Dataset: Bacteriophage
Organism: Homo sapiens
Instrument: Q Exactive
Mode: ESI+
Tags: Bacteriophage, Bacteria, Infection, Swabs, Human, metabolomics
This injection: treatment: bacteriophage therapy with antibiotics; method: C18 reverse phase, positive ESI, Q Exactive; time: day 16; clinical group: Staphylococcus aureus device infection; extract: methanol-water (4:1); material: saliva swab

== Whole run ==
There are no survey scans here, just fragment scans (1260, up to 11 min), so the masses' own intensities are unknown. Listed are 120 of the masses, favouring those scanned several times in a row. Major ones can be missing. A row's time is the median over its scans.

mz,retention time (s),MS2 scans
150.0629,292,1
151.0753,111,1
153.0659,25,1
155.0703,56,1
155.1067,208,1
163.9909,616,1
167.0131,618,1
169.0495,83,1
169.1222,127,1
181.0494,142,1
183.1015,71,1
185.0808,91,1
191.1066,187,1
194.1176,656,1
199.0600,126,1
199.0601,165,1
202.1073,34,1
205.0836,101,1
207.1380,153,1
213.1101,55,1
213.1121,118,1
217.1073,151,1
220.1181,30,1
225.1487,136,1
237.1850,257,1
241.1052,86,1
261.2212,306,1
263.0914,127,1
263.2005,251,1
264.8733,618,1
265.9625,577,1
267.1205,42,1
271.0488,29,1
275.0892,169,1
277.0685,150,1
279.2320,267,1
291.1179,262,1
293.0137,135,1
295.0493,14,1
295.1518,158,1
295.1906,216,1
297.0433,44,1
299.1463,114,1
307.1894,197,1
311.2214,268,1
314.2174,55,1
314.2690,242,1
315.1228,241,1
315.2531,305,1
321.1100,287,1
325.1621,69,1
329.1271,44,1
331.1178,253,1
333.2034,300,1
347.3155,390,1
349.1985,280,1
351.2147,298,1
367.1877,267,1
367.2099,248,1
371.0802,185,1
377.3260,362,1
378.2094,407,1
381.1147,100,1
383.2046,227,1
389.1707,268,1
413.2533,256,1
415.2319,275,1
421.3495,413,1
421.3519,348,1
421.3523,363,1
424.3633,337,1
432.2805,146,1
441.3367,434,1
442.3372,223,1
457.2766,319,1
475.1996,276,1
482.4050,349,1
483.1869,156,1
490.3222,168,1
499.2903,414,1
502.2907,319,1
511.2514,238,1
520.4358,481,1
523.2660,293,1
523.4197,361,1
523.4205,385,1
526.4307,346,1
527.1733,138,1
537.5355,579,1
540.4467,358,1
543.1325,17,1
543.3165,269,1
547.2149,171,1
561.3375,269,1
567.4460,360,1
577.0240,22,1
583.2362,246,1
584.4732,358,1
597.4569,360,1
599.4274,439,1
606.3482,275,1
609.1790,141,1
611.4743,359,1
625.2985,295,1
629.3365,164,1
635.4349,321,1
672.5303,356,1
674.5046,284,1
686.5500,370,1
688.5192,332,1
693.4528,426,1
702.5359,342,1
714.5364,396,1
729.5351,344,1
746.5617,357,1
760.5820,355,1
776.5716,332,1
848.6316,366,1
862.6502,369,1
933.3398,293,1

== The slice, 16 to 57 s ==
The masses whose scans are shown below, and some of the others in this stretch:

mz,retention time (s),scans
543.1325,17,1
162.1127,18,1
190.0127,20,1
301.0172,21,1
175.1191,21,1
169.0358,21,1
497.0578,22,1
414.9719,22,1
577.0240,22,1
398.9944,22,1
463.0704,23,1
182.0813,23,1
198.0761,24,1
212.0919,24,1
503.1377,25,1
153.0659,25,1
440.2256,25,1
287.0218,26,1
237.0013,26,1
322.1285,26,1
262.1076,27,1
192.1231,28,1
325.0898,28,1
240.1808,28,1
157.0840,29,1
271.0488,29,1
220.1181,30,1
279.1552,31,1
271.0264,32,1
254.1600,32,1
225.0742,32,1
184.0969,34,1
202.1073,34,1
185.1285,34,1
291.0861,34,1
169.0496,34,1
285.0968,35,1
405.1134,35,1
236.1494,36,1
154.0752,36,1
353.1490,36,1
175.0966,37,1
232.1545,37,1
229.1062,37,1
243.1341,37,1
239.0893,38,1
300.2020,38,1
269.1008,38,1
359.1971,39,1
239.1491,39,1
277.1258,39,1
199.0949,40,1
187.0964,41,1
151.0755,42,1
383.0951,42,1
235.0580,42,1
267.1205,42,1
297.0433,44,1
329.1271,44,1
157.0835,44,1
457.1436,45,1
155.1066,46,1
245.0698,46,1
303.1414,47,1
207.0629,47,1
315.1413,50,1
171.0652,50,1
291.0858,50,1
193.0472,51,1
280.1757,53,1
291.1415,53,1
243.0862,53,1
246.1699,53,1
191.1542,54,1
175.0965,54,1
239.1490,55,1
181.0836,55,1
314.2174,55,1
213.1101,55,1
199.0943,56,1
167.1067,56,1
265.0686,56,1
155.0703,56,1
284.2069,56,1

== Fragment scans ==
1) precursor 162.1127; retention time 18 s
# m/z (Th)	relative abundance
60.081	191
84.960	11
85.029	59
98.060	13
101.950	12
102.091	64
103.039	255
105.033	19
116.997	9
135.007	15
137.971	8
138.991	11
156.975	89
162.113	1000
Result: Ion formula C7H16NO3+; adduct and structure open. Estimated probability 1.00.
Peak assignments:
- 60.081 = C3H10N+
- 85.029 = C4H5O2+
- 98.060 = C5H8NO+
- 102.091 = C5H12NO+ loss of C2H4O2
- 103.039 = C4H7O3+ loss of C3H9N
- 162.113 = C7H16NO3+ precursor

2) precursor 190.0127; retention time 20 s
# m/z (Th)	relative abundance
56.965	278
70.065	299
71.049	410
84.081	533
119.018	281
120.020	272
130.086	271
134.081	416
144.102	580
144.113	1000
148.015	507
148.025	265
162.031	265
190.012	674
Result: Formula: undetermined. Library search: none.

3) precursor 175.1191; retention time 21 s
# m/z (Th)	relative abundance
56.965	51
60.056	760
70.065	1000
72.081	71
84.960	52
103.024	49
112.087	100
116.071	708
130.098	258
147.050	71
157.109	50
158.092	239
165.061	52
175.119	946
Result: Putatively Arginine (C6H14N4O2, [M+H]+): C(=N)(N)NCCCC(N)C(=O)O. Belongs to Carboxylic acids and derivatives.
Peak assignments:
- 70.065 = C4H8N+
- 72.081 = C4H10N+
- 112.087 = C5H10N3+ loss of CH5NO2
- 116.071 = C5H10NO2+ loss of CH5N3
- 130.098 = C5H12N3O+ loss of CH3NO
- 157.109 = C6H13N4O+ loss of H2O
- 158.092 = C6H12N3O2+ loss of NH3
- 175.119 = C6H15N4O2+ precursor

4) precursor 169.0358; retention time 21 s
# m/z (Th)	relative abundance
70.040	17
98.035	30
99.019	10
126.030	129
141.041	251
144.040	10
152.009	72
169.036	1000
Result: [M+H]+ of Uric acid (C5H4N4O3); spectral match. O=c1[nH]c(=O)c2[nH]c(=O)[nH]c2[nH]1. Belongs to Organoheterocyclic compounds / Imidazopyrimidines.
Peak assignments:
- 98.035 = C3H4N3O+ loss of C2HNO2
- 99.019 = C3H3N2O2+ loss of C2H2N2O
- 126.030 = C4H4N3O2+ loss of HNCO
- 141.041 = C4H5N4O2+ loss of CO
- 169.036 = C5H5N4O3+ precursor

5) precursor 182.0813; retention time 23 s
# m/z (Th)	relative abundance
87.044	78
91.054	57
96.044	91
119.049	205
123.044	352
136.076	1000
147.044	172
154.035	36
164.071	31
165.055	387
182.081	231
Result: [M+H]+ of Tyrosine (C9H11NO3); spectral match. NC(Cc1ccc(O)cc1)C(=O)O. Belongs to Organic acids and derivatives / Carboxylic acids and derivatives.
Peak assignments:
- 91.054 = C7H7+ loss of C2H5NO3
- 119.049 = C8H7O+ loss of CH5NO2
- 123.044 = C7H7O2+ loss of C2H5NO
- 136.076 = C8H10NO+ loss of CH2O2
- 147.044 = C9H7O2+ loss of H2O + NH3
- 165.055 = C9H9O3+ loss of NH3
- 182.081 = C9H12NO3+ precursor

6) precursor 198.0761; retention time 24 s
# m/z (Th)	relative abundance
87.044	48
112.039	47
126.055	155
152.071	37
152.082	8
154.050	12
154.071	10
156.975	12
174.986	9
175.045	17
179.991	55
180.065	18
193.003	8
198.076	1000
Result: Ion formula C9H12NO4+; adduct and structure open. Estimated probability 0.99.
Peak assignments:
- 87.044 = C4H7O2+
- 112.039 = C5H6NO2+ loss of C4H6O2
- 126.055 = C6H8NO2+ loss of C3H4O2
- 152.071 = C8H10NO2+ loss of CH2O2
- 154.050 = C7H8NO3+ loss of C2H4O
- 180.065 = C9H10NO3+ loss of H2O
- 198.076 = C9H12NO4+ precursor

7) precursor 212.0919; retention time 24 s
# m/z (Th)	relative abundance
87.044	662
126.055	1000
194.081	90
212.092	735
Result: Ion C10H14NO4+, likely [M+H]+ of C10H13NO4; structure open. Estimated probability 0.91.
Candidates for C10H13NO4 [M+H]+, with the chance of each:
- 4-(3-hydroxy-2-methyl-4-oxo-1-pyridinyl)butanoic acid, Cc1c(O)c(=O)ccn1CCCC(=O)O 0.12
- 4-[5-hydroxy-2-(hydroxymethyl)pyridin-1-ium-1-yl]butanoate, O=C([O-])CCC[n+]1cc(O)ccc1CO 0.04
- other 0.84
Peak assignments:
- 87.044 = C4H7O2+
- 126.055 = C6H8NO2+ loss of C4H6O2
- 194.081 = C10H12NO3+ loss of H2O
- 212.092 = C10H14NO4+ precursor

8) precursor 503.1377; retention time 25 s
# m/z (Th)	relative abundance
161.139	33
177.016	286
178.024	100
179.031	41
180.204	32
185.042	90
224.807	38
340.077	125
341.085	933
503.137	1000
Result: Ion C19H28NaO14+, likely [M+Na]+ of C19H28O14; structure open. Estimated probability 0.98. Likely class: Organooxygen compounds.
Candidates for C19H28O14 [M+Na]+, with the chance of each:
- COc1cc(O)cc(OC2OC(CO)C(O)C(O)C2O)c1OC1OC(CO)C(O)C(O)C1O (in silico) 0.11
- COc1c(OC2OC(CO)C(O)C(O)C2O)ccc(OC2OC(CO)C(O)C(O)C2O)c1O (in silico) 0.04
- COc1cc(OC2OC(CO)C(O)C(O)C2O)cc(O)c1OC1OC(CO)C(O)C(O)C1O (in silico) 0.04
- other 0.81
Peak assignments:
- 177.016 = C7H6NaO4+
- 178.024 = C7H7NaO4+•
- 179.031 = C7H8NaO4+
- 185.042 = C6H10NaO5+
- 340.077 = C13H17NaO9+•
- 341.085 = C13H18NaO9+
- 503.137 = C19H28NaO14+ precursor

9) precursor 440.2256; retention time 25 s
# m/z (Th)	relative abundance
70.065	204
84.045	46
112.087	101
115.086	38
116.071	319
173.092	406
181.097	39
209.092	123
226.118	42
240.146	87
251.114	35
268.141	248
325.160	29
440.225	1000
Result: Ion C18H30N7O6+, likely [M+H]+ of C18H29N7O6; structure open. Estimated probability 0.98. Likely class: Polypeptides.
Candidates for C18H29N7O6 [M+H]+, with the chance of each:
- N=C(N)NCCCC(NC(=O)C1CCC(=O)N1)C(=O)NCC(=O)N1CCCC1C(=O)O (in silico) 0.21
- other 0.79
Peak assignments:
- 70.065 = C4H8N+
- 84.045 = C4H6NO+
- 112.087 = C5H10N3+
- 115.086 = C5H11N2O+
- 116.071 = C5H10NO2+
- 173.092 = C7H13N2O3+
- 181.097 = C9H13N2O2+
- 209.092 = C10H13N2O3+
- 226.118 = C8H14N6O2+•
- 240.146 = C10H18N5O2+
- 251.114 = C11H15N4O3+
- 268.141 = C11H18N5O3+
- 440.225 = C18H30N7O6+ precursor

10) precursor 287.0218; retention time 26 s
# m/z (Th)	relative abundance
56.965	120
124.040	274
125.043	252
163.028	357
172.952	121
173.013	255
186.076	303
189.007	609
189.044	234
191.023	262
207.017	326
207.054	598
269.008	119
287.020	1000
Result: Formula: undetermined. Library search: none.

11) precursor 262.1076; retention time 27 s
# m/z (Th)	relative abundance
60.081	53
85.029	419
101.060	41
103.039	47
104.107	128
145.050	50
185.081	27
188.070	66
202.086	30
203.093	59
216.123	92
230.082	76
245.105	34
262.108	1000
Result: Ion formula C14H16NO4+; adduct and structure open. Estimated probability 0.92.
Peak assignments:
- 60.081 = C3H10N+
- 85.029 = C4H5O2+
- 101.060 = C5H9O2+
- 103.039 = C4H7O3+
- 145.050 = C6H9O4+
- 185.081 = C9H13O4+ loss of C5H3N
- 188.070 = C11H10NO2+ loss of C3H6O2
- 202.086 = C12H12NO2+ loss of C2H4O2
- 230.082 = C13H12NO3+ loss of CH4O
- 262.108 = C14H16NO4+ precursor

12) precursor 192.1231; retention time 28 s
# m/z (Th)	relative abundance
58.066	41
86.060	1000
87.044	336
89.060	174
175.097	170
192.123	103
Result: Ion formula C8H18NO4+; adduct and structure open. Estimated probability 1.00.
Peak assignments:
- 58.066 = C3H8N+
- 86.060 = C4H8NO+
- 87.044 = C4H7O2+
- 89.060 = C4H9O2+
- 175.097 = C8H15O4+ loss of NH3
- 192.123 = C8H18NO4+ precursor

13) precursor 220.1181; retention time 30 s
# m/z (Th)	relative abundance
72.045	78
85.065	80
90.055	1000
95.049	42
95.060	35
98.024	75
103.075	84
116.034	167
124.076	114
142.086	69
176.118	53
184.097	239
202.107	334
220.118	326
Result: [M+H]+, C9H17NO5, CC(C)(CO)C(O)C(=O)NCCC(=O)O, pantothenic acid [level 2] Stereochemistry is not determined. Compound class: Organooxygen compounds.
Peak assignments:
- 72.045 = C3H6NO+
- 85.065 = C5H9O+
- 90.055 = C3H8NO2+
- 95.049 = C6H7O+
- 98.024 = C4H4NO2+
- 103.075 = C5H11O2+
- 116.034 = C4H6NO3+
- 124.076 = C7H10NO+
- 142.086 = C7H12NO2+ loss of C2H6O3
- 184.097 = C9H14NO3+ loss of 2 H2O
- 202.107 = C9H16NO4+ loss of H2O
- 220.118 = C9H18NO5+ precursor

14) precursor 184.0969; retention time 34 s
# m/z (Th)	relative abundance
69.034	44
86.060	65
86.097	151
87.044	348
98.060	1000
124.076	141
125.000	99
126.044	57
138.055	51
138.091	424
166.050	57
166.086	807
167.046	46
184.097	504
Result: Ion formula C9H14NO3+; adduct and structure open. Estimated probability 1.00.
Peak assignments:
- 69.034 = C4H5O+
- 86.060 = C4H8NO+ loss of C5H6O2
- 86.097 = C5H12N+ loss of C4H2O3
- 87.044 = C4H7O2+ loss of C5H7NO
- 98.060 = C5H8NO+ loss of C4H6O2
- 124.076 = C7H10NO+ loss of C2H4O2
- 138.055 = C7H8NO2+ loss of C2H6O
- 138.091 = C8H12NO+ loss of CH2O2
- 166.086 = C9H12NO2+ loss of H2O
- 184.097 = C9H14NO3+ precursor

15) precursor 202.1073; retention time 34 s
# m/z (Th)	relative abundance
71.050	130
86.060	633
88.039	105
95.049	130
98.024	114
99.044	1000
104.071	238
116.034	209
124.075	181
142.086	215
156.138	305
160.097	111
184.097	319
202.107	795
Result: Elutes with scan 13, and together they fit one molecule, C9H17NO5, as [M+H]+ there and [M+H-H2O]+ here. The ion is then C9H16NO4+.
Peak assignments:
- 71.050 = C4H7O+
- 86.060 = C4H8NO+
- 88.039 = C3H6NO2+
- 95.049 = C6H7O+
- 98.024 = C4H4NO2+
- 99.044 = C5H7O2+
- 104.071 = C4H10NO2+ loss of C5H6O2
- 116.034 = C4H6NO3+ loss of C5H10O
- 124.075 = C7H10NO+ loss of C2H6O3
- 142.086 = C7H12NO2+ loss of C2H4O2
- 160.097 = C7H14NO3+ loss of C2H2O
- 184.097 = C9H14NO3+ loss of H2O
- 202.107 = C9H16NO4+ precursor

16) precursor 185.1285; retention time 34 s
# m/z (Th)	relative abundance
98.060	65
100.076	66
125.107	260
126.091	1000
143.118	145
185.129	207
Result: Ion formula C9H17N2O2+; adduct and structure open. Estimated probability 1.00. Likely class: Pyrrolidines.
Peak assignments:
- 98.060 = C5H8NO+ loss of C4H9NO
- 100.076 = C5H10NO+ loss of C4H7NO
- 125.107 = C7H13N2+ loss of C2H4O2
- 126.091 = C7H12NO+ loss of C2H5NO
- 143.118 = C7H15N2O+ loss of C2H2O
- 185.129 = C9H17N2O2+ precursor

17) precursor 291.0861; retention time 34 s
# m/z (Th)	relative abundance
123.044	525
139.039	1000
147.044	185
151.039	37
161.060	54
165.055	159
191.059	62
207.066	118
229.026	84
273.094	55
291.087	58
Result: [M+H]+, C15H14O6, Oc1cc(O)c2c(c1)OC(c1ccc(O)c(O)c1)C(O)C2, epicatechin [level 2] Ambiguous: 3`,4,4`,5,7-Pentahydroxyflavan (Oc1cc(O)c2c(c1)OC(c1ccc(O)c(O)c1)CC2O) fits too. Class: Phenylpropanoids and polyketides / Flavonoids.
Peak assignments:
- 123.044 = C7H7O2+
- 139.039 = C7H7O3+
- 147.044 = C9H7O2+
- 151.039 = C8H7O3+
- 161.060 = C10H9O2+
- 165.055 = C9H9O3+
- 207.066 = C11H11O4+ loss of C4H4O2
- 291.087 = C15H15O6+ precursor

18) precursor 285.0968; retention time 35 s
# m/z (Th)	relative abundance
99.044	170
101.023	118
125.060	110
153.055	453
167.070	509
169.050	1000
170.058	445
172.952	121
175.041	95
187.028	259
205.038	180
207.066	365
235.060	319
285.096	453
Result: Tentative composition C13H17O7+. Another ion of the same compound would help confirm this. Estimated probability 0.61.
Peak assignments:
- 99.044 = C5H7O2+
- 101.023 = C4H5O3+
- 125.060 = C7H9O2+
- 153.055 = C8H9O3+
- 167.070 = C9H11O3+
- 169.050 = C8H9O4+
- 170.058 = C8H10O4+•
- 207.066 = C11H11O4+ loss of C2H6O3
- 235.060 = C12H11O5+
- 285.096 = C13H17O7+ precursor

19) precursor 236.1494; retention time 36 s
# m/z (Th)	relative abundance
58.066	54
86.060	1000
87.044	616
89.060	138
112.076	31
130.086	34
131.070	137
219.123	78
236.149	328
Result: Ion formula C10H22NO5+; adduct and structure open. Estimated probability 1.00.
Peak assignments:
- 58.066 = C3H8N+
- 86.060 = C4H8NO+
- 87.044 = C4H7O2+
- 89.060 = C4H9O2+
- 131.070 = C6H11O3+
- 219.123 = C10H19O5+ loss of NH3
- 236.149 = C10H22NO5+ precursor

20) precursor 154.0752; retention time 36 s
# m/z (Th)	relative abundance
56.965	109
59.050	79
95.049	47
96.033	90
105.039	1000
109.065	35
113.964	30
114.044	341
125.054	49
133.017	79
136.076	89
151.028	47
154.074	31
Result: Fragments with one fitting formula: 59.050 C3H7O+. Formula: undetermined. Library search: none.

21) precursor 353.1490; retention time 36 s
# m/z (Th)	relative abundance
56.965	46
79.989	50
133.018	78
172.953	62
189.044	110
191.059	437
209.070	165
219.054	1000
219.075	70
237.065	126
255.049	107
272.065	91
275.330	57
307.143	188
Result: Neutral losses: CH2O2 to 307.143. Candidate ion formulas, none certain: C16H27NaO5P+, score 0.47. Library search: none.

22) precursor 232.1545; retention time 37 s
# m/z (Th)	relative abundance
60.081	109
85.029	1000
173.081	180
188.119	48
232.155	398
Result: Ion formula C11H22NO4+; adduct and structure open. Estimated probability 1.00. Likely class: Fatty Acyls.
Peak assignments:
- 60.081 = C3H10N+
- 85.029 = C4H5O2+
- 173.081 = C8H13O4+ loss of C3H9N
- 232.155 = C11H22NO4+ precursor

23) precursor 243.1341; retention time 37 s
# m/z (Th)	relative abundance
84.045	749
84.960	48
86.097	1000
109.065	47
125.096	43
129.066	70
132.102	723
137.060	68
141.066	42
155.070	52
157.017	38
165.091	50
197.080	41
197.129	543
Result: Ion C11H19N2O4+, likely [M+H]+ of C11H18N2O4; structure open. Estimated probability 0.89. Likely class: Carboxylic acids and derivatives.
Candidates for C11H18N2O4 [M+H]+, with the chance of each:
- Pyroglutamylleucine, CC(C)CC(NC(=O)C1CCC(=O)N1)C(=O)O 0.13
- CC(C)CC1NC(=O)C(CCC(=O)O)NC1=O 0.03
- other 0.84
Peak assignments:
- 84.045 = C4H6NO+
- 86.097 = C5H12N+
- 109.065 = C7H9O+
- 125.096 = C8H13O+
- 129.066 = C5H9N2O2+
- 132.102 = C6H14NO2+
- 137.060 = C8H9O2+
- 141.066 = C6H9N2O2+
- 155.070 = C8H11O3+ loss of C3H8N2O
- 165.091 = C10H13O2+ loss of CH6N2O2
- 197.080 = C10H13O4+ loss of CH6N2
- 197.129 = C10H17N2O2+ loss of CH2O2

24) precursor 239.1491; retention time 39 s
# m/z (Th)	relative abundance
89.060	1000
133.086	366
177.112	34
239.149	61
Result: Ion formula C10H23O6+; adduct and structure open. Estimated probability 1.00. Likely class: Organooxygen compounds. May be an in-source fragment.
Peak assignments:
- 89.060 = C4H9O2+
- 133.086 = C6H13O3+
- 239.149 = C10H23O6+ precursor

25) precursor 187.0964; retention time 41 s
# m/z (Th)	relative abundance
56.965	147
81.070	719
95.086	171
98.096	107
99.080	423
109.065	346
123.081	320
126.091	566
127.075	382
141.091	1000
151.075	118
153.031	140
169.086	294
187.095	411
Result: Ion C9H15O4+, likely [M+H]+ of C9H14O4; structure open. Estimated probability 0.92.
Peak assignments:
- 81.070 = C6H9+
- 95.086 = C7H11+ loss of C2H4O4
- 99.080 = C6H11O+ loss of C3H4O3
- 109.065 = C7H9O+ loss of C2H6O3
- 123.081 = C8H11O+ loss of CH2O2 + H2O
- 127.075 = C7H11O2+ loss of C2H4O2
- 141.091 = C8H13O2+ loss of CH2O2
- 151.075 = C9H11O2+ loss of 2 H2O
- 169.086 = C9H13O3+ loss of H2O
- 187.095 = C9H15O4+ precursor

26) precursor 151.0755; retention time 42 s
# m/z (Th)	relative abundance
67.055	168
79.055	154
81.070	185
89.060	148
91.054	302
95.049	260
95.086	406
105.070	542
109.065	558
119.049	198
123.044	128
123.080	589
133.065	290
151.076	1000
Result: Comes out with scan 25, and together they fit one molecule, C9H14O4, as [M+H]+ there and [M+H-2H2O]+ here. That would make the ion C9H11O2+.
Peak assignments:
- 67.055 = C5H7+ loss of C4H4O2
- 79.055 = C6H7+ loss of C3H4O2
- 81.070 = C6H9+ loss of C3H2O2
- 91.054 = C7H7+ loss of C2H4O2
- 95.049 = C6H7O+ loss of C3H4O
- 95.086 = C7H11+ loss of C2O2
- 105.070 = C8H9+ loss of CH2O2
- 109.065 = C7H9O+ loss of C2H2O
- 119.049 = C8H7O+ loss of CH4O
- 123.044 = C7H7O2+ loss of C2H4
- 123.080 = C8H11O+ loss of CO
- 133.065 = C9H9O+ loss of H2O
- 151.076 = C9H11O2+ precursor

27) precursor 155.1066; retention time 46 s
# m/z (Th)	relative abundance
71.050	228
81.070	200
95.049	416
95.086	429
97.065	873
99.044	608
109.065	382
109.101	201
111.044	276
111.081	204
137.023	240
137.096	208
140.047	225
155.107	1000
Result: Ion C9H15O2+, likely [M+H]+ of C9H14O2; structure open. Estimated probability 0.84.
Peak assignments:
- 71.050 = C4H7O+ loss of C5H8O
- 81.070 = C6H9+ loss of C3H6O2
- 95.049 = C6H7O+ loss of C3H8O
- 95.086 = C7H11+ loss of C2H4O2
- 97.065 = C6H9O+ loss of C3H6O
- 99.044 = C5H7O2+ loss of C4H8
- 109.065 = C7H9O+ loss of C2H6O
- 109.101 = C8H13+ loss of CH2O2
- 111.044 = C6H7O2+ loss of C3H8
- 111.081 = C7H11O+ loss of C2H4O
- 137.096 = C9H13O+ loss of H2O
- 155.107 = C9H15O2+ precursor

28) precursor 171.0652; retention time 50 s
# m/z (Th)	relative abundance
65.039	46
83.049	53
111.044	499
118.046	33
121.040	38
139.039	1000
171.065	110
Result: Ion C8H11O4+, likely [M+H]+ of C8H10O4; structure open. Estimated probability 0.93.
Peak assignments:
- 65.039 = C5H5+
- 83.049 = C5H7O+ loss of C3H4O3
- 111.044 = C6H7O2+ loss of C2H4O2
- 139.039 = C7H7O3+ loss of CH4O
- 171.065 = C8H11O4+ precursor

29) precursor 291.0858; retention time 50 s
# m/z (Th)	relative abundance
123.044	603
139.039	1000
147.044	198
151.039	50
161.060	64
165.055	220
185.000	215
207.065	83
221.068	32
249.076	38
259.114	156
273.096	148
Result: [M+H]+ of C15H14O6. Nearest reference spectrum epicatechin, C1(c2ccc(O)c(O)c2)Oc2cc(O)cc(O)c2CC1O; the fit is partial, so an isomer is as likely. Ambiguous: 3`,4,4`,5,7-Pentahydroxyflavan (Oc1cc(O)c2c(c1)OC(c1ccc(O)c(O)c1)CC2O) fits too. Class: Phenylpropanoids and polyketides > Flavonoids.
Peak assignments:
- 123.044 = C7H7O2+
- 139.039 = C7H7O3+
- 147.044 = C9H7O2+
- 151.039 = C8H7O3+
- 161.060 = C10H9O2+
- 165.055 = C9H9O3+
- 207.065 = C11H11O4+ loss of C4H4O2
- 249.076 = C13H13O5+ loss of C2H2O

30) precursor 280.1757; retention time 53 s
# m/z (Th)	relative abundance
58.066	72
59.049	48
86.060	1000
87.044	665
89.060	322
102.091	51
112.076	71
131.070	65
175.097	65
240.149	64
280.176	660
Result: Ion formula C12H26NO6+; adduct and structure open. Estimated probability 0.96.
Peak assignments:
- 58.066 = C3H8N+
- 59.049 = C3H7O+
- 86.060 = C4H8NO+
- 87.044 = C4H7O2+
- 89.060 = C4H9O2+
- 102.091 = C5H12NO+
- 112.076 = C6H10NO+
- 131.070 = C6H11O3+
- 175.097 = C8H15O4+
- 280.176 = C12H26NO6+ precursor

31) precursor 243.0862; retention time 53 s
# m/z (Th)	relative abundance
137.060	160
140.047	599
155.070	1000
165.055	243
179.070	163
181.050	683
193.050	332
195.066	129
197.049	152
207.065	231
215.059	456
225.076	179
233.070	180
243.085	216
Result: Ion C11H15O6+, likely [M+H]+ of C11H14O6; structure open. Estimated probability 0.99. Likely class: Organooxygen compounds.
Candidates for C11H14O6 [M+H]+, with the chance of each:
- 2,3-dihydroxy-1-(4-hydroxy-3,5-dimethoxyphenyl)propan-1-one, COc1cc(C(=O)C(O)CO)cc(OC)c1O 0.48
- methyl 2-hydroxy-2-(4-hydroxy-3,5-dimethoxyphenyl)acetate, COC(=O)C(O)c1cc(OC)c(O)c(OC)c1 0.04
- other 0.48
Peak assignments:
- 137.060 = C8H9O2+
- 140.047 = C7H8O3+•
- 155.070 = C8H11O3+ loss of C3H4O3
- 165.055 = C9H9O3+ loss of C2H6O3
- 179.070 = C10H11O3+ loss of CH2O2 + H2O
- 181.050 = C9H9O4+ loss of C2H6O2
- 193.050 = C10H9O4+
- 195.066 = C10H11O4+ loss of CH4O2
- 207.065 = C11H11O4+ loss of 2 H2O
- 225.076 = C11H13O5+ loss of H2O
- 243.085 = C11H15O6+ precursor

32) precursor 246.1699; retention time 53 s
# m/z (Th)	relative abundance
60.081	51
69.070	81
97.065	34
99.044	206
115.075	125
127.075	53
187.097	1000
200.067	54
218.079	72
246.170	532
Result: Tentative composition C12H24NO4+. Estimated probability 0.90. Likely class: Organonitrogen compounds.
Peak assignments:
- 60.081 = C3H10N+
- 69.070 = C5H9+
- 99.044 = C5H7O2+
- 115.075 = C6H11O2+
- 127.075 = C7H11O2+
- 187.097 = C9H15O4+ loss of C3H9N
- 246.170 = C12H24NO4+ precursor

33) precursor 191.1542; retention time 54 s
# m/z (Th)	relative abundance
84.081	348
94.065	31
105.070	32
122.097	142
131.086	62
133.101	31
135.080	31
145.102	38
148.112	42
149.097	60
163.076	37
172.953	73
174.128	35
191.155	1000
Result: Ion formula C12H19N2+; adduct and structure open. Estimated probability 0.99.
Peak assignments:
- 84.081 = C5H10N+
- 94.065 = C6H8N+ loss of C6H11N
- 105.070 = C8H9+ loss of C4H10N2
- 122.097 = C8H12N+ loss of C4H7N
- 131.086 = C10H11+ loss of C2H8N2
- 133.101 = C10H13+ loss of C2H6N2
- 145.102 = C11H13+ loss of CH6N2
- 148.112 = C10H14N+ loss of C2H5N
- 174.128 = C12H16N+ loss of NH3
- 191.155 = C12H19N2+ precursor

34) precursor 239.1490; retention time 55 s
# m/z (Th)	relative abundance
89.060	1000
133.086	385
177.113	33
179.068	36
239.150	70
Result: Ion formula C10H23O6+; adduct and structure open. Estimated probability 1.00. Likely class: Organooxygen compounds. May be an in-source fragment.
Peak assignments:
- 89.060 = C4H9O2+
- 133.086 = C6H13O3+
- 239.150 = C10H23O6+ precursor

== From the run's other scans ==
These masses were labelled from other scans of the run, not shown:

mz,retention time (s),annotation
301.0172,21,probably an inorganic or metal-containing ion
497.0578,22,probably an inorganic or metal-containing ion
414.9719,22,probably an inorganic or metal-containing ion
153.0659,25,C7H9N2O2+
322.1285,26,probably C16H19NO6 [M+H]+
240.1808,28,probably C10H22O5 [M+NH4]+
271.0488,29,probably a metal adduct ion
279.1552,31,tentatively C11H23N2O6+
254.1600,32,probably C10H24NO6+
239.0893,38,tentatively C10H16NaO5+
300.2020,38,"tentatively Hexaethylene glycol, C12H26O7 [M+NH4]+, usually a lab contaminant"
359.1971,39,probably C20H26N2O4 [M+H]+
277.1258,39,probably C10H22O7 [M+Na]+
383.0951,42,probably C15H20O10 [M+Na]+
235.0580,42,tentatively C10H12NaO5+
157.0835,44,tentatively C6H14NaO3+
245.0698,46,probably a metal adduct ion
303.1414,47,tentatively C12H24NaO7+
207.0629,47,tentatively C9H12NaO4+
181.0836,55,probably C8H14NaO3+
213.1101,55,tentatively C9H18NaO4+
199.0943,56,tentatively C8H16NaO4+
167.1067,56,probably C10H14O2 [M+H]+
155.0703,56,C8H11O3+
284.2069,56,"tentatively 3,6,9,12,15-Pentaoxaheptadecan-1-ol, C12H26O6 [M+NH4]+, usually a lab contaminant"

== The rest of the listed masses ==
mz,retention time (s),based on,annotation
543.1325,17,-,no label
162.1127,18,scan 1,C7H16NO3+
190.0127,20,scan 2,no label
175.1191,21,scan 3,"putatively Arginine, C6H14N4O2 [M+H]+"
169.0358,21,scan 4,"putatively Uric acid, C5H4N4O3 [M+H]+"
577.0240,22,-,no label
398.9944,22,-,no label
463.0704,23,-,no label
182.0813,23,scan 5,"putatively Tyrosine, C9H11NO3 [M+H]+"
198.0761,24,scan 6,C9H12NO4+
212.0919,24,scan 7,probably C10H13NO4 [M+H]+
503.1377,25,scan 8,probably C19H28O14 [M+Na]+
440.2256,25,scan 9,probably C18H29N7O6 [M+H]+
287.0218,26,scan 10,no label
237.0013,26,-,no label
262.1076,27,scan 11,C14H16NO4+
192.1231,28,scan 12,C8H18NO4+
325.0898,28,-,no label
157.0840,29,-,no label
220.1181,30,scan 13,"putatively pantothenic acid, C9H17NO5 [M+H]+"
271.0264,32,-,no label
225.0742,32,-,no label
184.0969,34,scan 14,C9H14NO3+
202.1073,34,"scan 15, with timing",probably [M+H-H2O]+ of the molecule that gives 220.1181 (putatively pantothenic acid)
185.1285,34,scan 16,C9H17N2O2+
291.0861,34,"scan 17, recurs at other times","putatively epicatechin or an isomer, C15H14O6 [M+H]+ (perhaps background, or a peak's tail)"
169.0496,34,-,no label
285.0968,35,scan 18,tentatively C13H17O7+
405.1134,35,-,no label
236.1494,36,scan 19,C10H22NO5+
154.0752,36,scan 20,no label
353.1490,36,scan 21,no label
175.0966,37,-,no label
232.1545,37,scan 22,C11H22NO4+
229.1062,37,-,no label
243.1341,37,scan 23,probably C11H18N2O4 [M+H]+
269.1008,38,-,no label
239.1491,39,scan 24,C10H23O6+
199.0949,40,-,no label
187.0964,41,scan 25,probably C9H14O4 [M+H]+
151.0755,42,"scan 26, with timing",probably [M+H-2H2O]+ of the molecule that gives 187.0964 (C9H14O4)
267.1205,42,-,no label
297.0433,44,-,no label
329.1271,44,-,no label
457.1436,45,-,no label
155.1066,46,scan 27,probably C9H14O2 [M+H]+
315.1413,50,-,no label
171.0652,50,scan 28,probably C8H10O4 [M+H]+
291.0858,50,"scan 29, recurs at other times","tentatively epicatechin or an isomer, C15H14O6 [M+H]+ (perhaps background, or a peak's tail)"
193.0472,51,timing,probably [M+Na]+ of the molecule that gives 171.0652 (C8H10O4)
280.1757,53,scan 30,C12H26NO6+
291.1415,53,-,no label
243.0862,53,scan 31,probably C11H14O6 [M+H]+
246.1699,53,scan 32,tentatively C12H24NO4+
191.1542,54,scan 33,C12H19N2+
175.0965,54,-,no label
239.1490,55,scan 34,C10H23O6+
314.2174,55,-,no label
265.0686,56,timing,probably [M+Na]+ of the molecule that gives 243.0862 (C11H14O6)

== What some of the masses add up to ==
- At 30 s, 2 masses probably come from one molecule, putatively pantothenic acid (C9H17NO5): 220.1181 [M+H]+ and 202.1073 [M+H-H2O]+.
- At 41 s, 2 masses probably come from one molecule, C9H14O4: 187.0964 [M+H]+ and 151.0755 [M+H-2H2O]+.
- At 50 s, 2 masses probably come from one molecule, C8H10O4: 171.0652 [M+H]+ and 193.0472 [M+Na]+.
- At 53 s, 2 masses probably come from one molecule, C11H14O6: 243.0862 [M+H]+ and 265.0686 [M+Na]+.